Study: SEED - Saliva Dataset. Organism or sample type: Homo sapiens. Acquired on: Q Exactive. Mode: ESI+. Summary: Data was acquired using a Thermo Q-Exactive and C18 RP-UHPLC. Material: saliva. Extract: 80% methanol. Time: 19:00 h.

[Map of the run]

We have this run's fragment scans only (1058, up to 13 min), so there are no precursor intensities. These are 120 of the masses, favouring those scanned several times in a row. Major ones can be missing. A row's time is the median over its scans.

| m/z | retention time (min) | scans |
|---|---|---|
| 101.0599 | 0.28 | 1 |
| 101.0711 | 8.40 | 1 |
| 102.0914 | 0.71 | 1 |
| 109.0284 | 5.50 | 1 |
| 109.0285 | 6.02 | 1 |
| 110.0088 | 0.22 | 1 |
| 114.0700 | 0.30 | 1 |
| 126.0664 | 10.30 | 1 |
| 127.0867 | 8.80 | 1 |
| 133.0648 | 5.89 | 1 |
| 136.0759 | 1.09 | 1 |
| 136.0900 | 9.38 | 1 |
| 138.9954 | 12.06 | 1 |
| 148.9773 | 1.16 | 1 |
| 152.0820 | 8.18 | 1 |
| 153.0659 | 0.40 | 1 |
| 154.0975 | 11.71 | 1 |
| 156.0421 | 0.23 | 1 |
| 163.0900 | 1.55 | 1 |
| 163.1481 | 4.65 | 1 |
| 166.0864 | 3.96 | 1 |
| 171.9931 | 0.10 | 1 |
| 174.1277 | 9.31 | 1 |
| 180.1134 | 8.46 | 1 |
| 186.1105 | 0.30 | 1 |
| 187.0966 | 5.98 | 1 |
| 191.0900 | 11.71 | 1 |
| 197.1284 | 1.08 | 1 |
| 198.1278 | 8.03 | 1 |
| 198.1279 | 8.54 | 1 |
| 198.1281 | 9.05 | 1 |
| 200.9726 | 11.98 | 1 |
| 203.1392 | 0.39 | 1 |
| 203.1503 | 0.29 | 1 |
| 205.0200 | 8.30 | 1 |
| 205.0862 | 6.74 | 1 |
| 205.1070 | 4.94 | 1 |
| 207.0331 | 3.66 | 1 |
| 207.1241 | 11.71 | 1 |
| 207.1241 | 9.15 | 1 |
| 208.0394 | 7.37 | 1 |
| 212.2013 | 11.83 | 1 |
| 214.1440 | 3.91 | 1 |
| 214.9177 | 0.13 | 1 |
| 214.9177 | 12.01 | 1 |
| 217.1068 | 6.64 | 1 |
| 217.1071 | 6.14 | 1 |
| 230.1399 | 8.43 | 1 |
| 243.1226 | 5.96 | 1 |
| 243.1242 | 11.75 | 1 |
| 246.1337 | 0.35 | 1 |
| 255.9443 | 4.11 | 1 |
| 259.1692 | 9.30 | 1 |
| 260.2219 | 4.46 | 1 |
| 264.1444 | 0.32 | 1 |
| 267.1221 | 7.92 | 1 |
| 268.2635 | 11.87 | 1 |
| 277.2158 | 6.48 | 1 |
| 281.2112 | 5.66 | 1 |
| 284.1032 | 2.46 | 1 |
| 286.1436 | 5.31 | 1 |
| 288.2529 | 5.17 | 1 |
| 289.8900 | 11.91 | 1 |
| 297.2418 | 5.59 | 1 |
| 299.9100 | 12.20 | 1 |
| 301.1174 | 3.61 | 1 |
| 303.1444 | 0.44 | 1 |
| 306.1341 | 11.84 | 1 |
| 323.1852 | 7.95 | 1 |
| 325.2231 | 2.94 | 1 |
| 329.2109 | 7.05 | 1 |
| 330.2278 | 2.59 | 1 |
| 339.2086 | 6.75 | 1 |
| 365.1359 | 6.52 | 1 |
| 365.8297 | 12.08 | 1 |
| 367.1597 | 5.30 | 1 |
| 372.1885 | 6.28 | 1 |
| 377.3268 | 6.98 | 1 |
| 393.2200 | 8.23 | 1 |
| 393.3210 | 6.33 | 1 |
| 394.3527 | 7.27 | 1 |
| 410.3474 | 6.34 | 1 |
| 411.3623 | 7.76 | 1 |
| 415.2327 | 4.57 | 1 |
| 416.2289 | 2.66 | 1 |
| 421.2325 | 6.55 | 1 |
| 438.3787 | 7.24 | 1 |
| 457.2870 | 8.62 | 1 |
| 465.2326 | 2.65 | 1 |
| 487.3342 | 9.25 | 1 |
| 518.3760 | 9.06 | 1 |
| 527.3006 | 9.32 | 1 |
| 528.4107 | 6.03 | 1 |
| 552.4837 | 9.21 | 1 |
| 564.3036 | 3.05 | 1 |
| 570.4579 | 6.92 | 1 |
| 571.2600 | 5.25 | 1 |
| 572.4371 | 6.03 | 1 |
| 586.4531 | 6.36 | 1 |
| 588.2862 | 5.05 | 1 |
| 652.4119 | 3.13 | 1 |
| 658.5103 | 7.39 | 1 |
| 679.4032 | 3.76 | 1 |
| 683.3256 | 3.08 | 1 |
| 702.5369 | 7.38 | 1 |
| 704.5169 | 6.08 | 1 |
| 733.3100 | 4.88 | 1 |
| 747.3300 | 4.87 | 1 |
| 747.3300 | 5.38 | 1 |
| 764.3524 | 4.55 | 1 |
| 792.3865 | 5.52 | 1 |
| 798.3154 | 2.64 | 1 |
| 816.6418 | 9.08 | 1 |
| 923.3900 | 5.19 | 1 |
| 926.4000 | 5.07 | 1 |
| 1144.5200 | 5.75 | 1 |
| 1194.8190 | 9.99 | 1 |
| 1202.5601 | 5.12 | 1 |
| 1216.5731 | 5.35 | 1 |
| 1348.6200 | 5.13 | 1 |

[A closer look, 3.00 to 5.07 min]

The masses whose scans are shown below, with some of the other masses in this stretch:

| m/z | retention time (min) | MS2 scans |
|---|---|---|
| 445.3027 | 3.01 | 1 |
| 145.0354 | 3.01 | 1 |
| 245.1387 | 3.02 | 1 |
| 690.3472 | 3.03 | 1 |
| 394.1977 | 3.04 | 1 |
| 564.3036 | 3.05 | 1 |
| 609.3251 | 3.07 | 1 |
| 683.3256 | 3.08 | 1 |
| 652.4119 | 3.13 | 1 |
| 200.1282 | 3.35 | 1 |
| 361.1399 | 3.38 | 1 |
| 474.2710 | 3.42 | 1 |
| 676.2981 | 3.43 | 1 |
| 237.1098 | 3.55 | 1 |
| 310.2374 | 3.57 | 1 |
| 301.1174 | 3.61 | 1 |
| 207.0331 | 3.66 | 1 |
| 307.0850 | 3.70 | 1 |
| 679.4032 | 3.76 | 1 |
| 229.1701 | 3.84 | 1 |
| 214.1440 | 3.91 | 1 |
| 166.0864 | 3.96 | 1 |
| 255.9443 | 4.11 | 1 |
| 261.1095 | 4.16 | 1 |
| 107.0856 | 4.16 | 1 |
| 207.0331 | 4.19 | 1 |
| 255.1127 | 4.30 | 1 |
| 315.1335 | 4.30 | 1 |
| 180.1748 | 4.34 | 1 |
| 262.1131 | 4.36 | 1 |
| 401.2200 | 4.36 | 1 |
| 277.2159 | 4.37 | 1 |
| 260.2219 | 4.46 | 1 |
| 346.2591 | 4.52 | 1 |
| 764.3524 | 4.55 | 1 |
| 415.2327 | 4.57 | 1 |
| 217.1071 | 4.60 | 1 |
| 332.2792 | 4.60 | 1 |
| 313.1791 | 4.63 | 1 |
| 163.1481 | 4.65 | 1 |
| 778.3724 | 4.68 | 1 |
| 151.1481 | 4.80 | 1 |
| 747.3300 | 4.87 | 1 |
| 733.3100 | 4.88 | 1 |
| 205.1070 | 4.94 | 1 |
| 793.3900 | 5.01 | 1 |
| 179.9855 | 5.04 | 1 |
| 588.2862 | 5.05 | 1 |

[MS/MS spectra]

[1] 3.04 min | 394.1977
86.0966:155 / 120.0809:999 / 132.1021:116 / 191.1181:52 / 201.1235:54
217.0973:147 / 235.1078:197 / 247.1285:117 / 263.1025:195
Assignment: Likely formula C19H27N3O6 ([M+H]+, ion C19H28N3O6+). Likely class: Polypeptides.
Ranked candidates for C19H27N3O6 [M+H]+:
Phe-Asp-Ile, CCC(C)C(NC(=O)C(CC(=O)O)NC(=O)C(N)Cc1ccccc1)C(=O)O (0.19)
Phe-Asp-Leu, CC(C)CC(NC(=O)C(CC(=O)O)NC(=O)C(N)Cc1ccccc1)C(=O)O (0.13)
none of these (0.68)
Assigned peaks:
86.0966 = C5H12N+
120.0809 = C8H10N+
132.1021 = C6H14NO2+
191.1181 = C11H15N2O+
201.1235 = C9H17N2O3+ (loss of C10H11NO3)
217.0973 = C12H13N2O2+ (loss of C7H15NO4)
235.1078 = C12H15N2O3+ (loss of C7H13NO3)
247.1285 = C10H19N2O5+ (loss of C9H9NO)
263.1025 = C13H15N2O4+ (loss of C6H13NO2)

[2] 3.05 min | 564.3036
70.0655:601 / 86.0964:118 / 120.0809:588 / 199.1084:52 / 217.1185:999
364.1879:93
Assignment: Likely formula C27H41N5O8 ([M+H]+, ion C27H42N5O8+).
Assigned peaks:
70.0655 = C4H8N+
86.0964 = C5H12N+
120.0809 = C8H10N+
199.1084 = C9H15N2O3+
217.1185 = C9H17N2O4+
364.1879 = C18H26N3O5+

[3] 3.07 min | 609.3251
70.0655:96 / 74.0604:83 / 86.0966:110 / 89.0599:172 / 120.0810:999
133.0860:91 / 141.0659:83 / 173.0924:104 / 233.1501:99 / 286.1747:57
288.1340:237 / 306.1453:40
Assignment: Small ions: 173.0924 C7H13N2O3+, 141.0659 C6H9N2O2+, 133.0860 C6H13O3+, 120.0810 C8H10N+, 89.0599 C4H9O2+, 86.0966 C5H12N+, 74.0604 C3H8NO+, 70.0655 C4H8N+. Often a marker: 120.0810 (phenylalanine immonium), 89.0599 (polyethylene glycol unit); isomers are possible. Candidate ion formulas, none certain: C28H45N6O9+ 0.34. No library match.

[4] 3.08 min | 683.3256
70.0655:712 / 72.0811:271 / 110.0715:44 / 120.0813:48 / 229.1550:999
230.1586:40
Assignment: Likely formula C30H46N6O12 ([M+H]+, ion C30H47N6O12+).
Assigned peaks:
70.0655 = C4H8N+
72.0811 = C4H10N+
110.0715 = C5H8N3+
120.0813 = C8H10N+
229.1550 = C11H21N2O3+

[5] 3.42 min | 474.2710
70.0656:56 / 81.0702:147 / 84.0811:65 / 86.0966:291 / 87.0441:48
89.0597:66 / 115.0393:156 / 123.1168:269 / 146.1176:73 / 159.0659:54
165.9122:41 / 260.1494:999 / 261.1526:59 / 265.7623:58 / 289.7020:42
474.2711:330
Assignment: Likely formula C23H39NO9 ([M+H]+, ion C23H40NO9+). A better scan would help confirm this.
Ranked candidates for C23H39NO9 [M+H]+:
COC(=O)CCC(=O)OCCOCCN1C(C)(C)CC(OC(=O)CCC(=O)OC)CC1(C)C (in silico) (0.18)
none of these (0.82)
Assigned peaks:
70.0656 = C4H8N+
81.0702 = C6H9+
84.0811 = C5H10N+
86.0966 = C5H12N+
87.0441 = C4H7O2+
89.0597 = C4H9O2+
115.0393 = C5H7O3+
123.1168 = C9H15+
146.1176 = C7H16NO2+
159.0659 = C7H11O4+
260.1494 = C12H22NO5+
474.2711 = C23H40NO9+ precursor

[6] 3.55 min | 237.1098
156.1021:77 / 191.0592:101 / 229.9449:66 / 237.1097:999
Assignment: Ion formula C11H18NaO4+; adduct and structure open. Another ion of the same compound would help confirm this.

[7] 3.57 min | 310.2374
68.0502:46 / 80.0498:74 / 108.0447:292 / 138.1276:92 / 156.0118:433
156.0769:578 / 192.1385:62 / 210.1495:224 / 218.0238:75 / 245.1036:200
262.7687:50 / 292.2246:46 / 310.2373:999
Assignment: Ion formula C18H32NO3+; adduct and structure open. A better scan would help confirm this.

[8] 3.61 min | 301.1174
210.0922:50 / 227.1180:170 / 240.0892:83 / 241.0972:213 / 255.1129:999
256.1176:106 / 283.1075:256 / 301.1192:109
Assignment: Likely formula C16H16N2O4 ([M+H]+, ion C16H17N2O4+).
Ranked candidates for C16H16N2O4 [M+H]+:
C=CC1=C(C)C(=CC2=C(C)C(=CCC(=O)O)C(=O)N2)NC1=O (in silico) (0.05)
C=CC1=C(C)C(=O)NC1=CC1=C(C)C(=CCC(=O)O)C(=O)N1 (in silico) (0.05)
none of these (0.90)
Assigned peaks:
210.0922 = C14H12NO+ (loss of C2H5NO3)
227.1180 = C14H15N2O+ (loss of C2H2O3)
241.0972 = C14H13N2O2+ (loss of C2H4O2)
255.1129 = C15H15N2O2+ (loss of CH2O2)
283.1075 = C16H15N2O3+ (loss of H2O)
301.1192 = C16H17N2O4+ precursor

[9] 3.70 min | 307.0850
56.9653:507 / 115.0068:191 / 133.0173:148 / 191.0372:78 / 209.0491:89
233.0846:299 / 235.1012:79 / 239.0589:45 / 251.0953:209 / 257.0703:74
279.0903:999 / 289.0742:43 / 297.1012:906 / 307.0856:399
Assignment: Probably not a sample metabolite as such: calcium adduct ion, CaC14H19O5+.

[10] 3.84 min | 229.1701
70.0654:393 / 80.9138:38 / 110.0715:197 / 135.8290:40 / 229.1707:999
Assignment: Likely formula C15H20N2 ([M+H]+, ion C15H21N2+).
Assigned peaks:
70.0654 = C4H8N+ (loss of C11H13N)
229.1707 = C15H21N2+ precursor

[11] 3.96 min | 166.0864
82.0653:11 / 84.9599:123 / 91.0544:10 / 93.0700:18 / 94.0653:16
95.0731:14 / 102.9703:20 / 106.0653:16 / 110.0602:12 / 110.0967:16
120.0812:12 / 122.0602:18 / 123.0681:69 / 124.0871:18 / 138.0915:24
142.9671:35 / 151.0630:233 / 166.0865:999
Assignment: Likely formula C9H11NO2 ([M+H]+, ion C9H12NO2+).
Assigned peaks:
82.0653 = C5H8N+ (loss of C4H4O2)
91.0544 = C7H7+ (loss of C2H5NO2)
93.0700 = C7H9+ (loss of C2H3NO2)
94.0653 = C6H8N+ (loss of C3H4O2)
106.0653 = C7H8N+ (loss of C2H4O2)
110.0602 = C6H8NO+ (loss of C3H4O)
110.0967 = C7H12N+ (loss of C2O2)
120.0812 = C8H10N+ (loss of CH2O2)
122.0602 = C7H8NO+ (loss of C2H4O)
123.0681 = C7H9NO+•
138.0915 = C8H12NO+ (loss of CO)
151.0630 = C8H9NO2+•
166.0865 = C9H12NO2+ precursor

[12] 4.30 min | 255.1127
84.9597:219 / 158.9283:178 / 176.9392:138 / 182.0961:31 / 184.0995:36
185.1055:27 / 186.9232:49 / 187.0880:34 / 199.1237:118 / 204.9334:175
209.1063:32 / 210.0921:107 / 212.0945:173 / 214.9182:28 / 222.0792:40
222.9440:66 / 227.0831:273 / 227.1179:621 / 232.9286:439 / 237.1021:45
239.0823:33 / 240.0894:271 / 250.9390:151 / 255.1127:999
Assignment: Likely formula C15H14N2O2 ([M+H]+, ion C15H15N2O2+).

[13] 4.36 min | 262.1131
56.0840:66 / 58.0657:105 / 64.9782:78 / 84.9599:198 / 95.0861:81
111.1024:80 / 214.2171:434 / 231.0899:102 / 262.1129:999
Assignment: Small ions: 95.0861 C7H11+, 58.0657 C3H8N+. No formula scored well. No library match.

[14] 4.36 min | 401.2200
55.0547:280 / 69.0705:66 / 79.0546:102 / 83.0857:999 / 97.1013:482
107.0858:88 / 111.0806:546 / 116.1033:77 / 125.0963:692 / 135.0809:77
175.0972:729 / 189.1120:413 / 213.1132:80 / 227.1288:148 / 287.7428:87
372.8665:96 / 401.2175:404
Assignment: Small ions: 135.0809 C9H11O+, 125.0963 C8H13O+, 111.0806 C7H11O+, 107.0858 C8H11+, 97.1013 C7H13+, 83.0857 C6H11+, 79.0546 C6H7+, 69.0705 C5H9+, 55.0547 C4H7+. No formula scored well. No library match.

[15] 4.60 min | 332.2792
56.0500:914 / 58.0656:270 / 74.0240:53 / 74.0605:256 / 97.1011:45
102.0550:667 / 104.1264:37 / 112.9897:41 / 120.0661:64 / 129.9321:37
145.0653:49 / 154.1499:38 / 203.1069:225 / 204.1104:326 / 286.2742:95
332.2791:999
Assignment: Likely formula C18H37NO4 ([M+H]+, ion C18H38NO4+).
Assigned peaks:
56.0500 = C3H6N+
58.0656 = C3H8N+
74.0240 = C2H4NO2+
74.0605 = C3H8NO+
97.1011 = C7H13+
102.0550 = C4H8NO2+
120.0661 = C4H10NO3+
286.2742 = C17H36NO2+ (loss of CH2O2)
332.2791 = C18H38NO4+ precursor

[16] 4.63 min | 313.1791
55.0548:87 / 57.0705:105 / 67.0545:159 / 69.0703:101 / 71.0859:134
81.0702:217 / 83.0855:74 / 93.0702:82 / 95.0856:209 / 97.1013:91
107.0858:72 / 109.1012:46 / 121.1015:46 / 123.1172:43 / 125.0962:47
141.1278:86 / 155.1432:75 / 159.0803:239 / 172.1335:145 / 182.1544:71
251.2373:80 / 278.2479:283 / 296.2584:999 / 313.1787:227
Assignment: Ion formula C20H25O3+; adduct and structure open. A better scan would help confirm this. Much of the strong signal is not assigned to this ion.

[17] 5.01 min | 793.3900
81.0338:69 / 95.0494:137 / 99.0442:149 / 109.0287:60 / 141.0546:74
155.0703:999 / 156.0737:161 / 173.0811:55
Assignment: Small ions: 173.0811 C8H13O4+, 155.0703 C8H11O3+, 141.0546 C7H9O3+, 109.0287 C6H5O2+, 99.0442 C5H7O2+, 95.0494 C6H7O+, 81.0338 C5H5O+. No formula scored well. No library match.

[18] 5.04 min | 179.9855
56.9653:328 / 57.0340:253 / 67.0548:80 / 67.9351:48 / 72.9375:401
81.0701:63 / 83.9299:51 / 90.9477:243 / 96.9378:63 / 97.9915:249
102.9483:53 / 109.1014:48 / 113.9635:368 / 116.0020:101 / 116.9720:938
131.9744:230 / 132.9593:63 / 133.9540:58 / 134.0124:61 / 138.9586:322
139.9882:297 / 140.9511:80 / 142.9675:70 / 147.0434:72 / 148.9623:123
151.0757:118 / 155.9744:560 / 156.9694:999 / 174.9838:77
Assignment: Reads as inorganic or metal-containing ion.

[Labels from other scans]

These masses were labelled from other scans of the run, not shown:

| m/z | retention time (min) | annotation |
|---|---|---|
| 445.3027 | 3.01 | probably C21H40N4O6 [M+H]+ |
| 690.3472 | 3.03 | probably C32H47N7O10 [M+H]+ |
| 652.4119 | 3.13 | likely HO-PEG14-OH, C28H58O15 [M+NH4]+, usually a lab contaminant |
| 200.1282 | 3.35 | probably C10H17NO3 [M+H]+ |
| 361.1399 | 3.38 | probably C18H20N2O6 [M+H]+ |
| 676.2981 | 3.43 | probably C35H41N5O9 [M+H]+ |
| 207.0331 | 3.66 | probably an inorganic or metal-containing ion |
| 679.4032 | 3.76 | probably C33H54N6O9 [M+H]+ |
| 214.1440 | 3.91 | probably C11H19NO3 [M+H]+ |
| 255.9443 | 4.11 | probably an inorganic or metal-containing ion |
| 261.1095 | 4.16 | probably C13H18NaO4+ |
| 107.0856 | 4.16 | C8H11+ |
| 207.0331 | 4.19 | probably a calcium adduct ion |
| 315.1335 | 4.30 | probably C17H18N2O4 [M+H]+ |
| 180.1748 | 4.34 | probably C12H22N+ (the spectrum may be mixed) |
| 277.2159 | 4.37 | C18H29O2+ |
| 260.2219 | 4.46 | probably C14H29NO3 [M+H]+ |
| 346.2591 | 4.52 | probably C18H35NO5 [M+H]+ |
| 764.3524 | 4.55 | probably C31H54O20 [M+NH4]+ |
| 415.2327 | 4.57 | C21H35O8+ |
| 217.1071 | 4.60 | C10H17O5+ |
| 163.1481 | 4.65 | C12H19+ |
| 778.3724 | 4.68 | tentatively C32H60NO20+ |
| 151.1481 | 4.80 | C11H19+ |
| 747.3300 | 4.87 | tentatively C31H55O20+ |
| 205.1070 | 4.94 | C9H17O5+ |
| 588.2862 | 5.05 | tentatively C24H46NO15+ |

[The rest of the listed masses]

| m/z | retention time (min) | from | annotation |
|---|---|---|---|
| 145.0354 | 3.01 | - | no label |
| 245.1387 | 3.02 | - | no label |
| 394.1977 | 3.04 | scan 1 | probably C19H27N3O6 [M+H]+ |
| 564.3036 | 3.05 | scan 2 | probably C27H41N5O8 [M+H]+ |
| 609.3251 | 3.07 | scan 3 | no label |
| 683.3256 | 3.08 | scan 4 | probably C30H46N6O12 [M+H]+ |
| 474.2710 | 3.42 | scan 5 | probably C23H39NO9 [M+H]+ |
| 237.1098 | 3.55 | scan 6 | probably C11H18NaO4+ |
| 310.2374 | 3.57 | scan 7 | probably C18H32NO3+ |
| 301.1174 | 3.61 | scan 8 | probably C16H16N2O4 [M+H]+ |
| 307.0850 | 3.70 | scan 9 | probably a calcium adduct ion |
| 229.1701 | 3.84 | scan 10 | probably C15H20N2 [M+H]+ |
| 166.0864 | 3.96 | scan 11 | probably C9H11NO2 [M+H]+ |
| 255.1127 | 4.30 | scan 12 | probably C15H14N2O2 [M+H]+ |
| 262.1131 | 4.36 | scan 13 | no label |
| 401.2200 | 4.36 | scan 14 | no label |
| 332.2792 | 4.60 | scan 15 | probably C18H37NO4 [M+H]+ |
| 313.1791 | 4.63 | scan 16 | probably C20H25O3+ (the spectrum may be mixed) |
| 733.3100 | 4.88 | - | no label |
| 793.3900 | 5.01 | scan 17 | no label |
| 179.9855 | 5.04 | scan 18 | probably an inorganic or metal-containing ion |